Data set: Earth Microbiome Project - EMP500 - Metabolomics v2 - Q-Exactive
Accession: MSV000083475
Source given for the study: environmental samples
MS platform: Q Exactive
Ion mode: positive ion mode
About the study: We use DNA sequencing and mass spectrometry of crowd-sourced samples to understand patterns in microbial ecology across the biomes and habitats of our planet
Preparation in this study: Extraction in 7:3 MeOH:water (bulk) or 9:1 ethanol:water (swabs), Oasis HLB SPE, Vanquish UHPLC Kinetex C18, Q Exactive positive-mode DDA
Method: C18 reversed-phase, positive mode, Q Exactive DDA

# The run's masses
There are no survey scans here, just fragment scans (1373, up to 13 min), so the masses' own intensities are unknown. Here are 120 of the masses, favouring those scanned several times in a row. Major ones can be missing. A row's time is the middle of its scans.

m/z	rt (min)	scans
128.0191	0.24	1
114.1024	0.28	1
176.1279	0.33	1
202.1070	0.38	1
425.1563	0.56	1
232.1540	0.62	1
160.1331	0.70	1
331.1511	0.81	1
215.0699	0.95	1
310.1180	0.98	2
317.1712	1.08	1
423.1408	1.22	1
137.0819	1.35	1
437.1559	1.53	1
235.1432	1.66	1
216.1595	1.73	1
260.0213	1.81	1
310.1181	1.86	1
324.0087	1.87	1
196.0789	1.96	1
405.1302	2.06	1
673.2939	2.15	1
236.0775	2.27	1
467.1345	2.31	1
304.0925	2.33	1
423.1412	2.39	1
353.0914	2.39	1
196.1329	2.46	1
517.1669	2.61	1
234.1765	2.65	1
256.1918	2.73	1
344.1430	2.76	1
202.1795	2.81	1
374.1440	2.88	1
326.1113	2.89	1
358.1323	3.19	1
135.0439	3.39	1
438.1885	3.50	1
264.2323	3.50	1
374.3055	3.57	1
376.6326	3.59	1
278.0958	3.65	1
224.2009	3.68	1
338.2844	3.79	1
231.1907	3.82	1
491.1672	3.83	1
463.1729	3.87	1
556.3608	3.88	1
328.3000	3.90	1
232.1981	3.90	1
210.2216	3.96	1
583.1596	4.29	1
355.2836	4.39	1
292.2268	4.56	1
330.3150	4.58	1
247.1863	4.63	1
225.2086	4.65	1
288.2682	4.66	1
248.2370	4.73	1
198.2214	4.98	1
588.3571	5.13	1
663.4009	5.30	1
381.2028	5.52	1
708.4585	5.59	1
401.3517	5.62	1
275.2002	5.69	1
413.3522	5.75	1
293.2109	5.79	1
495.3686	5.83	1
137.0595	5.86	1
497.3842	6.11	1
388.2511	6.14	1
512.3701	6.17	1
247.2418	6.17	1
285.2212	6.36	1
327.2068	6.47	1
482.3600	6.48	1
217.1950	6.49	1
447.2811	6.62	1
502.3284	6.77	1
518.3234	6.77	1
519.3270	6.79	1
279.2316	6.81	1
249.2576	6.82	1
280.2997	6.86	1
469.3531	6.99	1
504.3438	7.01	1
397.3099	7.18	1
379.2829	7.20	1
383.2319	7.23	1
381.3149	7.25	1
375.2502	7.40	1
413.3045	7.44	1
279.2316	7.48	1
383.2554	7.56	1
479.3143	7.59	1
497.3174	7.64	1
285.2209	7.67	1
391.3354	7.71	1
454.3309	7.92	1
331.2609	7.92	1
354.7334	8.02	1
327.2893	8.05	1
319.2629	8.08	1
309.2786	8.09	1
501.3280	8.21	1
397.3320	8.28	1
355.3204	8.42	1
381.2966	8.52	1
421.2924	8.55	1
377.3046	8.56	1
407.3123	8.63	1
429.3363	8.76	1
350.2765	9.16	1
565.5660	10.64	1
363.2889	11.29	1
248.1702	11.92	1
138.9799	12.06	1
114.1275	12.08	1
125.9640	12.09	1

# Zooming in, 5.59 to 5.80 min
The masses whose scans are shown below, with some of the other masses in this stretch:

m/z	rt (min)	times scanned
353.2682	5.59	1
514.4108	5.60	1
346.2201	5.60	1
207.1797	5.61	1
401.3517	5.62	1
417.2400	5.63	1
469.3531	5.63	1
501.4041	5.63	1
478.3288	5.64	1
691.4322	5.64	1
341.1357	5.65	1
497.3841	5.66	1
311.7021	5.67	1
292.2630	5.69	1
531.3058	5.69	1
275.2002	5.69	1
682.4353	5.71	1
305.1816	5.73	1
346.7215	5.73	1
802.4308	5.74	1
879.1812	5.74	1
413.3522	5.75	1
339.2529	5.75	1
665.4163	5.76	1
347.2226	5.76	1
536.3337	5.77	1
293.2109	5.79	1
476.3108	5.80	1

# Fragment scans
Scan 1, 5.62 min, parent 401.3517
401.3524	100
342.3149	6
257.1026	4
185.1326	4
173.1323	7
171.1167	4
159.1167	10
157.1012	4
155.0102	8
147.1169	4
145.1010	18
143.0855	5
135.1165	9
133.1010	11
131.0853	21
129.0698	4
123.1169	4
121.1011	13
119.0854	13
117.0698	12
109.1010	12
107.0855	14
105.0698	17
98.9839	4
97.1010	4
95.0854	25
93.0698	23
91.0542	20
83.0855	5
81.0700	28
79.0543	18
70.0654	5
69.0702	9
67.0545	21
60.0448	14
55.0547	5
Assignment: Ion C26H45N2O+, likely [M+H]+ of C26H44N2O; structure open. Estimated probability 0.73.
Peak formulas, by exact mass: 55.0547 C4H7+ | 60.0448 C2H6NO+ | 67.0545 C5H7+ | 69.0702 C5H9+ | 70.0654 C4H8N+ | 79.0543 C6H7+ | 81.0700 C6H9+ | 83.0855 C6H11+ | 91.0542 C7H7+ | 93.0698 C7H9+ | 95.0854 C7H11+ | 97.1010 C7H13+ | 105.0698 C8H9+ | 107.0855 C8H11+ | 109.1010 C8H13+ | 117.0698 C9H9+ | 119.0854 C9H11+ | 123.1169 C9H15+ | 129.0698 C10H9+ | 131.0853 C10H11+ | 133.1010 C10H13+ | 135.1165 C10H15+ | 143.0855 C11H11+ | 145.1010 C11H13+ | 147.1169 C11H15+ | 157.1012 C12H13+ | 159.1167 C12H15+ | 171.1167 C13H15+ | 173.1323 C13H17+ | 185.1326 C14H17+ | 342.3149 C24H40N+ (loss of C2H5NO) | 401.3524 precursor

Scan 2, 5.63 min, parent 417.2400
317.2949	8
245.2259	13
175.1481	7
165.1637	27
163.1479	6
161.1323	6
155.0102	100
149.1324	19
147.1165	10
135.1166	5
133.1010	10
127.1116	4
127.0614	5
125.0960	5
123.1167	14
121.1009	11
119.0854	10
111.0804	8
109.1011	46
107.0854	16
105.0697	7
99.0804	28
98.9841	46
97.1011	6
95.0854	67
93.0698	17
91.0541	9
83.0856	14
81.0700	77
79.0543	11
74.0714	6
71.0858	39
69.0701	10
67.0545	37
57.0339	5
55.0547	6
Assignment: Best ion formula, uncertain: C21H38O6P+. Estimated probability 0.64.
Chance of each structure for C21H37O6P [M+H]+: 25% CPA(18:2(9Z,12Z)/0:0), CCCCCC=CCC=CCCCCCCCC(=O)OCC1COP(=O)(O)O1 | 75% not listed
Peak formulas, by exact mass: 55.0547 C4H7+ | 57.0339 C3H5O+ | 67.0545 C5H7+ | 69.0701 C5H9+ | 71.0858 C5H11+ | 79.0543 C6H7+ | 81.0700 C6H9+ | 83.0856 C6H11+ | 91.0541 C7H7+ | 93.0698 C7H9+ | 95.0854 C7H11+ | 97.1011 C7H13+ | 98.9841 H4O4P+ | 99.0804 C6H11O+ | 105.0697 C8H9+ | 107.0854 C8H11+ | 109.1011 C8H13+ | 111.0804 C7H11O+ | 119.0854 C9H11+ | 123.1167 C9H15+ | 125.0960 C8H13O+ | 127.1116 C8H15O+ | 133.1010 C10H13+ | 135.1166 C10H15+ | 147.1165 C11H15+ | 149.1324 C11H17+ | 155.0102 C3H8O5P+ | 161.1323 C12H17+ | 163.1479 C12H19+ | 165.1637 C12H21+ | 175.1481 C13H19+ | 245.2259 C18H29+ (loss of C3H9O6P)

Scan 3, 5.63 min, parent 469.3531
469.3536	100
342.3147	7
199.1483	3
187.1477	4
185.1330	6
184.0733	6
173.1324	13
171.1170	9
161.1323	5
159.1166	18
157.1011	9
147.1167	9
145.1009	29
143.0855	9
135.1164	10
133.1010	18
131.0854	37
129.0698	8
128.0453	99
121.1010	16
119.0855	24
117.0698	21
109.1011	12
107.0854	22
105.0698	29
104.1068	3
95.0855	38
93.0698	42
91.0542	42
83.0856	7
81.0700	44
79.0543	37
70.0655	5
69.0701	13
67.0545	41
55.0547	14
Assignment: Best ion formula, uncertain: C27H49O6+. This scan alone may not settle the call. Estimated probability 0.54.
Peak formulas, by exact mass: 55.0547 C4H7+ | 67.0545 C5H7+ | 69.0701 C5H9+ | 79.0543 C6H7+ | 81.0700 C6H9+ | 83.0856 C6H11+ | 91.0542 C7H7+ | 93.0698 C7H9+ | 95.0855 C7H11+ | 105.0698 C8H9+ | 107.0854 C8H11+ | 109.1011 C8H13+ | 117.0698 C9H9+ | 119.0855 C9H11+ | 129.0698 C10H9+ | 131.0854 C10H11+ | 133.1010 C10H13+ | 135.1164 C10H15+ | 143.0855 C11H11+ | 145.1009 C11H13+ | 147.1167 C11H15+ | 157.1011 C12H13+ | 159.1166 C12H15+ | 161.1323 C12H17+ | 171.1170 C13H15+ | 173.1324 C13H17+ | 185.1330 C14H17+ | 187.1477 C14H19+ | 469.3536 precursor

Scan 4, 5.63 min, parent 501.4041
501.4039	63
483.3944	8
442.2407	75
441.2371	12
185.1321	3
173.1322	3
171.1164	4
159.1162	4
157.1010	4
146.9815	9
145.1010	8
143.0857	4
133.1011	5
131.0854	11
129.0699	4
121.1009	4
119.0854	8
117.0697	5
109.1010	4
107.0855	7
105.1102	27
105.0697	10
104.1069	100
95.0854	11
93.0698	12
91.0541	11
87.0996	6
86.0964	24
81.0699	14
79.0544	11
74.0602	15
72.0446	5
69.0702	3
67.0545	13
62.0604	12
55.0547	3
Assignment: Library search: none. No formula scored well. Low-mass fragments fit 145.1010 C11H13+, 133.1011 C10H13+, 131.0854 C10H11+, 119.0854 C9H11+, 107.0855 C8H11+, 105.0697 C8H9+, 104.1069 C5H14NO+, 95.0854 C7H11+, 93.0698 C7H9+, 91.0541 C7H7+, 86.0964 C5H12N+, 81.0699 C6H9+, 79.0544 C6H7+, 74.0602 C3H8NO+, 72.0446 C3H6NO+, 67.0545 C5H7+, 62.0604 C2H8NO+.

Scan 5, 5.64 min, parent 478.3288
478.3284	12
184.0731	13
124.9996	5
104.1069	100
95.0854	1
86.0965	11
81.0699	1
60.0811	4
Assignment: Likely the lipid LPC O-16:2 (C24H48NO6P, [M+H]+). Estimated probability 0.80.
Peak formulas, by exact mass: 86.0965 C5H12N+ | 104.1069 C5H14NO+ | 124.9996 C2H6O4P+ | 184.0731 C5H15NO4P+ | 478.3284 precursor

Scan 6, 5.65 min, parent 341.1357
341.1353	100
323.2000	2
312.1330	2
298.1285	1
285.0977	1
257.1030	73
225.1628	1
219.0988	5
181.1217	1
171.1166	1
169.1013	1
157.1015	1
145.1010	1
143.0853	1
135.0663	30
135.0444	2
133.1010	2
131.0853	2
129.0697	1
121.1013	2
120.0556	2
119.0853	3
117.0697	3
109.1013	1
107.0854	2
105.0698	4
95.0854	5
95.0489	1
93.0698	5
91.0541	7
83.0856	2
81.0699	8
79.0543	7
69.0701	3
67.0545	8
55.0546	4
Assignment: Best ion formula, uncertain: C16H17N6O3+. Estimated probability 0.74.
Chance of each structure for C16H16N6O3 [M+H]+: 12% clathridimine, CN1C(=N)NC(=Nc2nc(Cc3ccc4c(c3)OCO4)cn2C)C1=O | 5% Cc1noc(CNc2ncc(Cc3ccc4c(c3)OCO4)c(N)n2)n1 (in silico) | 83% not listed
Peak formulas, by exact mass: 55.0546 C4H7+ | 67.0545 C5H7+ | 69.0701 C5H9+ | 79.0543 C6H7+ | 81.0699 C6H9+ | 91.0541 C7H7+ | 93.0698 C7H9+ | 95.0854 C7H11+ | 105.0698 C8H9+ | 119.0853 C9H11+ | 135.0663 C6H7N4+ | 219.0988 C9H11N6O+ (loss of C7H6O2) | 257.1030 C13H13N4O2+ (loss of C3H4N2O) | 341.1353 precursor

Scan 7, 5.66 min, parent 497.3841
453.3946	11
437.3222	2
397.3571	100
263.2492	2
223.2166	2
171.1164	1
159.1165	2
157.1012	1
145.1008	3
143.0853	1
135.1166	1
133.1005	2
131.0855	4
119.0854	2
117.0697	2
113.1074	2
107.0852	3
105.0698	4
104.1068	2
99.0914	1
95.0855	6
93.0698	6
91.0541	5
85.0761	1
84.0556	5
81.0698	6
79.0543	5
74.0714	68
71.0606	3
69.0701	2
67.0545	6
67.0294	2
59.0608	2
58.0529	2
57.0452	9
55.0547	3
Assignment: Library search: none. Formula candidates: C30H49N4O2+, score 0.13. Losses from the precursor: CO2 to 453.3946. Low-mass fragments fit 95.0855 C7H11+, 93.0698 C7H9+, 84.0556 C3H6N3+, 81.0698 C6H9+, 79.0543 C6H7+, 74.0714 C2H8N3+, 67.0545 C5H7+.

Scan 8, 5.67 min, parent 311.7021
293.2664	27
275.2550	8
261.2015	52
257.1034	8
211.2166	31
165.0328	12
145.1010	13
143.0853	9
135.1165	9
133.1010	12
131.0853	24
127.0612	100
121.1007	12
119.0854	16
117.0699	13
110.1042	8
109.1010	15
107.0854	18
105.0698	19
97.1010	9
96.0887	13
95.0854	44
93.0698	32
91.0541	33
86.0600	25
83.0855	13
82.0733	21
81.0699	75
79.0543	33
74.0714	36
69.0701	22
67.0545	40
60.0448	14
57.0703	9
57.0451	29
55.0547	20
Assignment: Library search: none. No formula scored well. Low-mass fragments fit 109.1010 C8H13+, 107.0854 C8H11+, 105.0698 C8H9+, 97.1010 C7H13+, 95.0854 C7H11+, 93.0698 C7H9+, 91.0541 C7H7+, 86.0600 C4H8NO+, 83.0855 C6H11+, 81.0699 C6H9+, 79.0543 C6H7+, 74.0714 C2H8N3+, 69.0701 C5H9+, 67.0545 C5H7+, 60.0448 C2H6NO+, 57.0451 C2H5N2+.

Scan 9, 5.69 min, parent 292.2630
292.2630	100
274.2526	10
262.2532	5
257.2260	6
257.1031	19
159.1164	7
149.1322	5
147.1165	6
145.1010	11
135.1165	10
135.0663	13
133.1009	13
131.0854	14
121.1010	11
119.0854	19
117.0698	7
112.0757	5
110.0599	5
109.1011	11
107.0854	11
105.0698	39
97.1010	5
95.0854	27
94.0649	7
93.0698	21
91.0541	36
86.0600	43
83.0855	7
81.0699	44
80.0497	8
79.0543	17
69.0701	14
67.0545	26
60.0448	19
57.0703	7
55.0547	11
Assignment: Composition C19H34NO+; not identified further. Estimated probability 0.92.
Peak formulas, by exact mass: 55.0547 C4H7+ | 57.0703 C4H9+ | 60.0448 C2H6NO+ | 67.0545 C5H7+ | 69.0701 C5H9+ | 79.0543 C6H7+ | 80.0497 C5H6N+ | 81.0699 C6H9+ | 83.0855 C6H11+ | 86.0600 C4H8NO+ | 91.0541 C7H7+ | 93.0698 C7H9+ (loss of C12H25NO) | 94.0649 C6H8N+ (loss of C13H26O) | 95.0854 C7H11+ (loss of C12H23NO) | 97.1010 C7H13+ (loss of C12H21NO) | 105.0698 C8H9+ (loss of C11H25NO) | 107.0854 C8H11+ (loss of C11H23NO) | 109.1011 C8H13+ (loss of C11H21NO) | 110.0599 C6H8NO+ (loss of C13H26) | 112.0757 C6H10NO+ (loss of C13H24) | 117.0698 C9H9+ | 119.0854 C9H11+ (loss of C10H23NO) | 131.0854 C10H11+ | 133.1009 C10H13+ (loss of C9H21NO) | 135.1165 C10H15+ (loss of C9H19NO) | 145.1010 C11H13+ | 147.1165 C11H15+ (loss of C8H19NO) | 149.1322 C11H17+ (loss of C8H17NO) | 159.1164 C12H15+ | 257.2260 C19H29+ (loss of H2O + NH3) | 262.2532 C18H32N+ (loss of CH2O) | 274.2526 C19H32N+ (loss of H2O) | 292.2630 precursor

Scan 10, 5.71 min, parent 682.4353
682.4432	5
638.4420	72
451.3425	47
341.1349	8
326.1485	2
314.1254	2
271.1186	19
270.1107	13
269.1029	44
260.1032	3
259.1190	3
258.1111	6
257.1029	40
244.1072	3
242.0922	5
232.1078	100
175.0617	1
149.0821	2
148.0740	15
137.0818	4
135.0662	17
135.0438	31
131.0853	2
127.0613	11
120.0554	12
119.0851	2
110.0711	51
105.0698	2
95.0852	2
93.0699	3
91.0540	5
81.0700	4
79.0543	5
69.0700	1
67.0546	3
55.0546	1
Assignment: Best ion formula, uncertain: C31H65NNaO13+. Another ion of the same compound would help confirm this.

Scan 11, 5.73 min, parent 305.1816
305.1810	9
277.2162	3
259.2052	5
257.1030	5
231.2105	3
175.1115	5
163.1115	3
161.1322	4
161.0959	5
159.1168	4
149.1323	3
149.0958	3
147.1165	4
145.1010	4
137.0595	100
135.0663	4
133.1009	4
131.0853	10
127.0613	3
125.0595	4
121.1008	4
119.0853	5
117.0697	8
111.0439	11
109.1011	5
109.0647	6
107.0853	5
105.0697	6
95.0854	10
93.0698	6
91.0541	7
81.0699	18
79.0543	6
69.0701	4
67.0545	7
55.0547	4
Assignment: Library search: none. Formula candidates: C12H25N4O5+, score 0.35. Low-mass fragments fit 137.0595 C8H9O2+, 119.0853 C9H11+, 111.0439 C6H7O2+, 109.0647 C7H9O+, 107.0853 C8H11+, 105.0697 C8H9+, 95.0854 C7H11+, 93.0698 C7H9+, 91.0541 C7H7+, 81.0699 C6H9+, 79.0543 C6H7+, 67.0545 C5H7+.

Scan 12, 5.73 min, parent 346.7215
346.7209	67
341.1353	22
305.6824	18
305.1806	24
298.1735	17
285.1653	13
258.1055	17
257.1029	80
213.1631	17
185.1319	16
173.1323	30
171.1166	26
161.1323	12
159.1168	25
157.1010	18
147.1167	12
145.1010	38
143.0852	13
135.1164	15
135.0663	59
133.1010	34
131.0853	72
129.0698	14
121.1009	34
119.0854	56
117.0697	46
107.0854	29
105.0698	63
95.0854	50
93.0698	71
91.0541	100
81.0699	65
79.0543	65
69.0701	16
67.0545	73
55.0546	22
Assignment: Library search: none. No formula scored well. Low-mass fragments fit 145.1010 C11H13+, 143.0852 C11H11+, 135.1164 C10H15+, 135.0663 C6H7N4+, 133.1010 C10H13+, 131.0853 C10H11+, 129.0698 C10H9+, 119.0854 C9H11+, 117.0697 C9H9+, 107.0854 C8H11+, 105.0698 C8H9+, 95.0854 C7H11+, 93.0698 C7H9+, 91.0541 C7H7+, 81.0699 C6H9+, 79.0543 C6H7+, 69.0701 C5H9+, 67.0545 C5H7+, 55.0546 C4H7+.

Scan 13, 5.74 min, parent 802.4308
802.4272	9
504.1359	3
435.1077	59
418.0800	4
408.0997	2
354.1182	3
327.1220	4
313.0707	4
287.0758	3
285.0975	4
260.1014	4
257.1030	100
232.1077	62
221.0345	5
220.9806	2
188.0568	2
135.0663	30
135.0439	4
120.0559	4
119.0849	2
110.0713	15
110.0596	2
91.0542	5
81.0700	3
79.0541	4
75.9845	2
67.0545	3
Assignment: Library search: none. No formula scored well. Low-mass fragments fit 135.0663 C6H7N4+, 110.0713 C5H8N3+.

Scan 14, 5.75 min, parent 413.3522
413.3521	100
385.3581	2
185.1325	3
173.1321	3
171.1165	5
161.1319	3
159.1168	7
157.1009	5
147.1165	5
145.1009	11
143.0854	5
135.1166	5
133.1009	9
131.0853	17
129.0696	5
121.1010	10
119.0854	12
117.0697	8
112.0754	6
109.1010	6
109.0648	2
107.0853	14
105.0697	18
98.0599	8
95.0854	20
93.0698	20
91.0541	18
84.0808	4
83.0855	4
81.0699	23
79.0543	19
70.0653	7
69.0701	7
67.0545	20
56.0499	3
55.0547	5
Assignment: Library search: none. Formula candidates: C27H45N2O+, score 0.78. Top candidate: [M+H]+ of C27H44N2O. Under C27H45N2O+: assigned ions: 385.3581 C26H45N2+, 185.1325 C14H17+, 173.1321 C13H17+, 171.1165 C13H15+, 161.1319 C12H17+, 159.1168 C12H15+, 157.1009 C12H13+, 147.1165 C11H15+, 145.1009 C11H13+, 143.0854 C11H11+, 135.1166 C10H15+, 133.1009 C10H13+, 131.0853 C10H11+, 129.0696 C10H9+, 119.0854 C9H11+, 117.0697 C9H9+, 112.0754 C6H10NO+, 109.1010 C8H13+, 109.0648 C7H9O+, 107.0853 C8H11+, 105.0697 C8H9+, 98.0599 C5H8NO+, 95.0854 C7H11+, 93.0698 C7H9+, 91.0541 C7H7+, 84.0808 C5H10N+, 83.0855 C6H11+, 81.0699 C6H9+, 79.0543 C6H7+, 70.0653 C4H8N+, 69.0701 C5H9+, 67.0545 C5H7+, 56.0499 C3H6N+, 55.0547 C4H7+. Losses from the precursor: CO to 385.3581.

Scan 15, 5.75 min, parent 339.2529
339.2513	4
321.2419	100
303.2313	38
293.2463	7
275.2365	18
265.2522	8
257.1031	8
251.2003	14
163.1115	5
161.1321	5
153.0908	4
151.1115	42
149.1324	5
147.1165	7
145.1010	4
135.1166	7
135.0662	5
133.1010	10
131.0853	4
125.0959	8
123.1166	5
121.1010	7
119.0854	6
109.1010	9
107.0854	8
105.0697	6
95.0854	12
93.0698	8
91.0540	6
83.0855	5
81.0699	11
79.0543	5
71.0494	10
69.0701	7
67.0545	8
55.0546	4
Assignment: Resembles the [M+H-H2O]+ spectrum of FA 18:2;O3 (m/z 311.2217); the precursor differs by +C2H4. Ion formula C20H35O4+. The link is tentative.
Peak formulas, by exact mass: 55.0546 C4H7+ | 67.0545 C5H7+ | 69.0701 C5H9+ | 79.0543 C6H7+ | 81.0699 C6H9+ | 83.0855 C6H11+ | 91.0540 C7H7+ | 93.0698 C7H9+ | 95.0854 C7H11+ | 105.0697 C8H9+ | 107.0854 C8H11+ | 109.1010 C8H13+ | 119.0854 C9H11+ | 123.1166 C9H15+ | 125.0959 C8H13O+ | 131.0853 C10H11+ | 133.1010 C10H13+ | 135.1166 C10H15+ | 145.1010 C11H13+ | 147.1165 C11H15+ (loss of C9H20O4) | 149.1324 C11H17+ (loss of C9H18O4) | 151.1115 C10H15O+ (loss of C10H20O3) | 161.1321 C12H17+ (loss of C8H18O4) | 163.1115 C11H15O+ (loss of C9H20O3) | 303.2313 C20H31O2+ (loss of 2 H2O) | 321.2419 C20H33O3+ (loss of H2O) | 339.2513 precursor

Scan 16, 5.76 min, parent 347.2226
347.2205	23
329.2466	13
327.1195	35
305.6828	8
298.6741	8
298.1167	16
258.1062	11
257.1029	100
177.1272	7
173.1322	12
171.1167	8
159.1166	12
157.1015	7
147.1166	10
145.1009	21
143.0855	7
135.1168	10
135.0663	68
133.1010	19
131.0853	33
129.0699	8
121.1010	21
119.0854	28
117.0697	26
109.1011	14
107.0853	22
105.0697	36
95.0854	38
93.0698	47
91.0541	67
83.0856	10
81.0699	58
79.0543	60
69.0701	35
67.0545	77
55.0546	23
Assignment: Best ion formula, uncertain: C21H31O4+. This scan alone may not settle the call. Estimated probability 0.87.
Peak formulas, by exact mass: 55.0546 C4H7+ | 67.0545 C5H7+ | 69.0701 C5H9+ | 79.0543 C6H7+ | 81.0699 C6H9+ | 83.0856 C6H11+ | 91.0541 C7H7+ | 93.0698 C7H9+ | 95.0854 C7H11+ | 105.0697 C8H9+ | 107.0853 C8H11+ | 109.1011 C8H13+ | 117.0697 C9H9+ | 119.0854 C9H11+ | 129.0699 C10H9+ | 131.0853 C10H11+ | 133.1010 C10H13+ | 135.1168 C10H15+ | 143.0855 C11H11+ | 145.1009 C11H13+ | 147.1166 C11H15+ | 157.1015 C12H13+ (loss of C9H18O4) | 159.1166 C12H15+ (loss of C9H16O4) | 171.1167 C13H15+ (loss of C8H16O4) | 173.1322 C13H17+ (loss of C8H14O4) | 177.1272 C12H17O+ (loss of C9H14O3) | 347.2205 precursor

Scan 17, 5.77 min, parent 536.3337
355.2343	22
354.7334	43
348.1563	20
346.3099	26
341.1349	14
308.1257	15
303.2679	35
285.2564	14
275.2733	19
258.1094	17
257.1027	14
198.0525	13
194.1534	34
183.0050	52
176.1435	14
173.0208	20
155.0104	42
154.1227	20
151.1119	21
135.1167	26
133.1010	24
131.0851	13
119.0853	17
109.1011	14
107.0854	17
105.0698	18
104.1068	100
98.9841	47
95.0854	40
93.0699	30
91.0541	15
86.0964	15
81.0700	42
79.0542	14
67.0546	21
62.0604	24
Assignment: Ion C26H51NO8P+, likely [M+H]+ of C26H50NO8P; structure open. This scan alone may not settle the call. Estimated probability 0.72.
Peak formulas, by exact mass: 62.0604 C2H8NO+ | 67.0546 C5H7+ | 79.0542 C6H7+ | 81.0700 C6H9+ | 86.0964 C5H12N+ | 91.0541 C7H7+ | 93.0699 C7H9+ | 95.0854 C7H11+ | 98.9841 H4O4P+ | 104.1068 C5H14NO+ | 105.0698 C8H9+ | 107.0854 C8H11+ | 109.1011 C8H13+ | 119.0853 C9H11+ | 131.0851 C10H11+ | 133.1010 C10H13+ | 135.1167 C10H15+ | 151.1119 C10H15O+ | 154.1227 C9H16NO+ | 155.0104 C3H8O5P+ | 173.0208 C3H10O6P+ | 176.1435 C12H18N+ | 183.0050 C4H8O6P+ | 194.1534 C12H20NO+ | 198.0525 C5H13NO5P+ | 258.1094 C8H21NO6P+ | 275.2733 C20H35+ | 285.2564 C21H33+ | 303.2679 C21H35O+ | 308.1257 C12H23NO6P+ | 341.1349 C13H26O8P+ (loss of C13H25N) | 346.3099 C23H40NO+ | 348.1563 C15H27NO6P+ (loss of C11H24O2) | 355.2343 C19H33NO5+•

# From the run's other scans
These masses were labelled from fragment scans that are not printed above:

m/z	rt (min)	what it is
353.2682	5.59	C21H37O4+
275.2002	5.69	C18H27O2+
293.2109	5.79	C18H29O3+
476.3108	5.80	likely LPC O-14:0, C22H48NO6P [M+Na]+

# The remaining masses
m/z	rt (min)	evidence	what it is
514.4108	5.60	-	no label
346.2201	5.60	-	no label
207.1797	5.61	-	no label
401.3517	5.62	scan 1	probably C26H44N2O [M+H]+
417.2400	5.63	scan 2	tentatively C21H38O6P+
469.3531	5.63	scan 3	tentatively C27H49O6+
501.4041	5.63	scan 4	no label
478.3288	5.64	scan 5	likely LPC O-16:2, C24H48NO6P [M+H]+
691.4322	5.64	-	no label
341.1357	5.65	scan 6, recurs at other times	tentatively C16H17N6O3+ (perhaps background, or a peak's tail)
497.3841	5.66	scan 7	no label
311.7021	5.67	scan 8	no label
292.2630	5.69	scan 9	C19H34NO+
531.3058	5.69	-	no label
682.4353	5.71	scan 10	tentatively C31H65NNaO13+
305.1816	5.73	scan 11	no label
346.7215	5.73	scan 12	no label
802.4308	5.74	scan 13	no label
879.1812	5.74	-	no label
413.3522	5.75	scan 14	no label
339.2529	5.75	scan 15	C20H35O4+
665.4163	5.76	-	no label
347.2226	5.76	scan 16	tentatively C21H31O4+
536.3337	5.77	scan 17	probably C26H50NO8P [M+H]+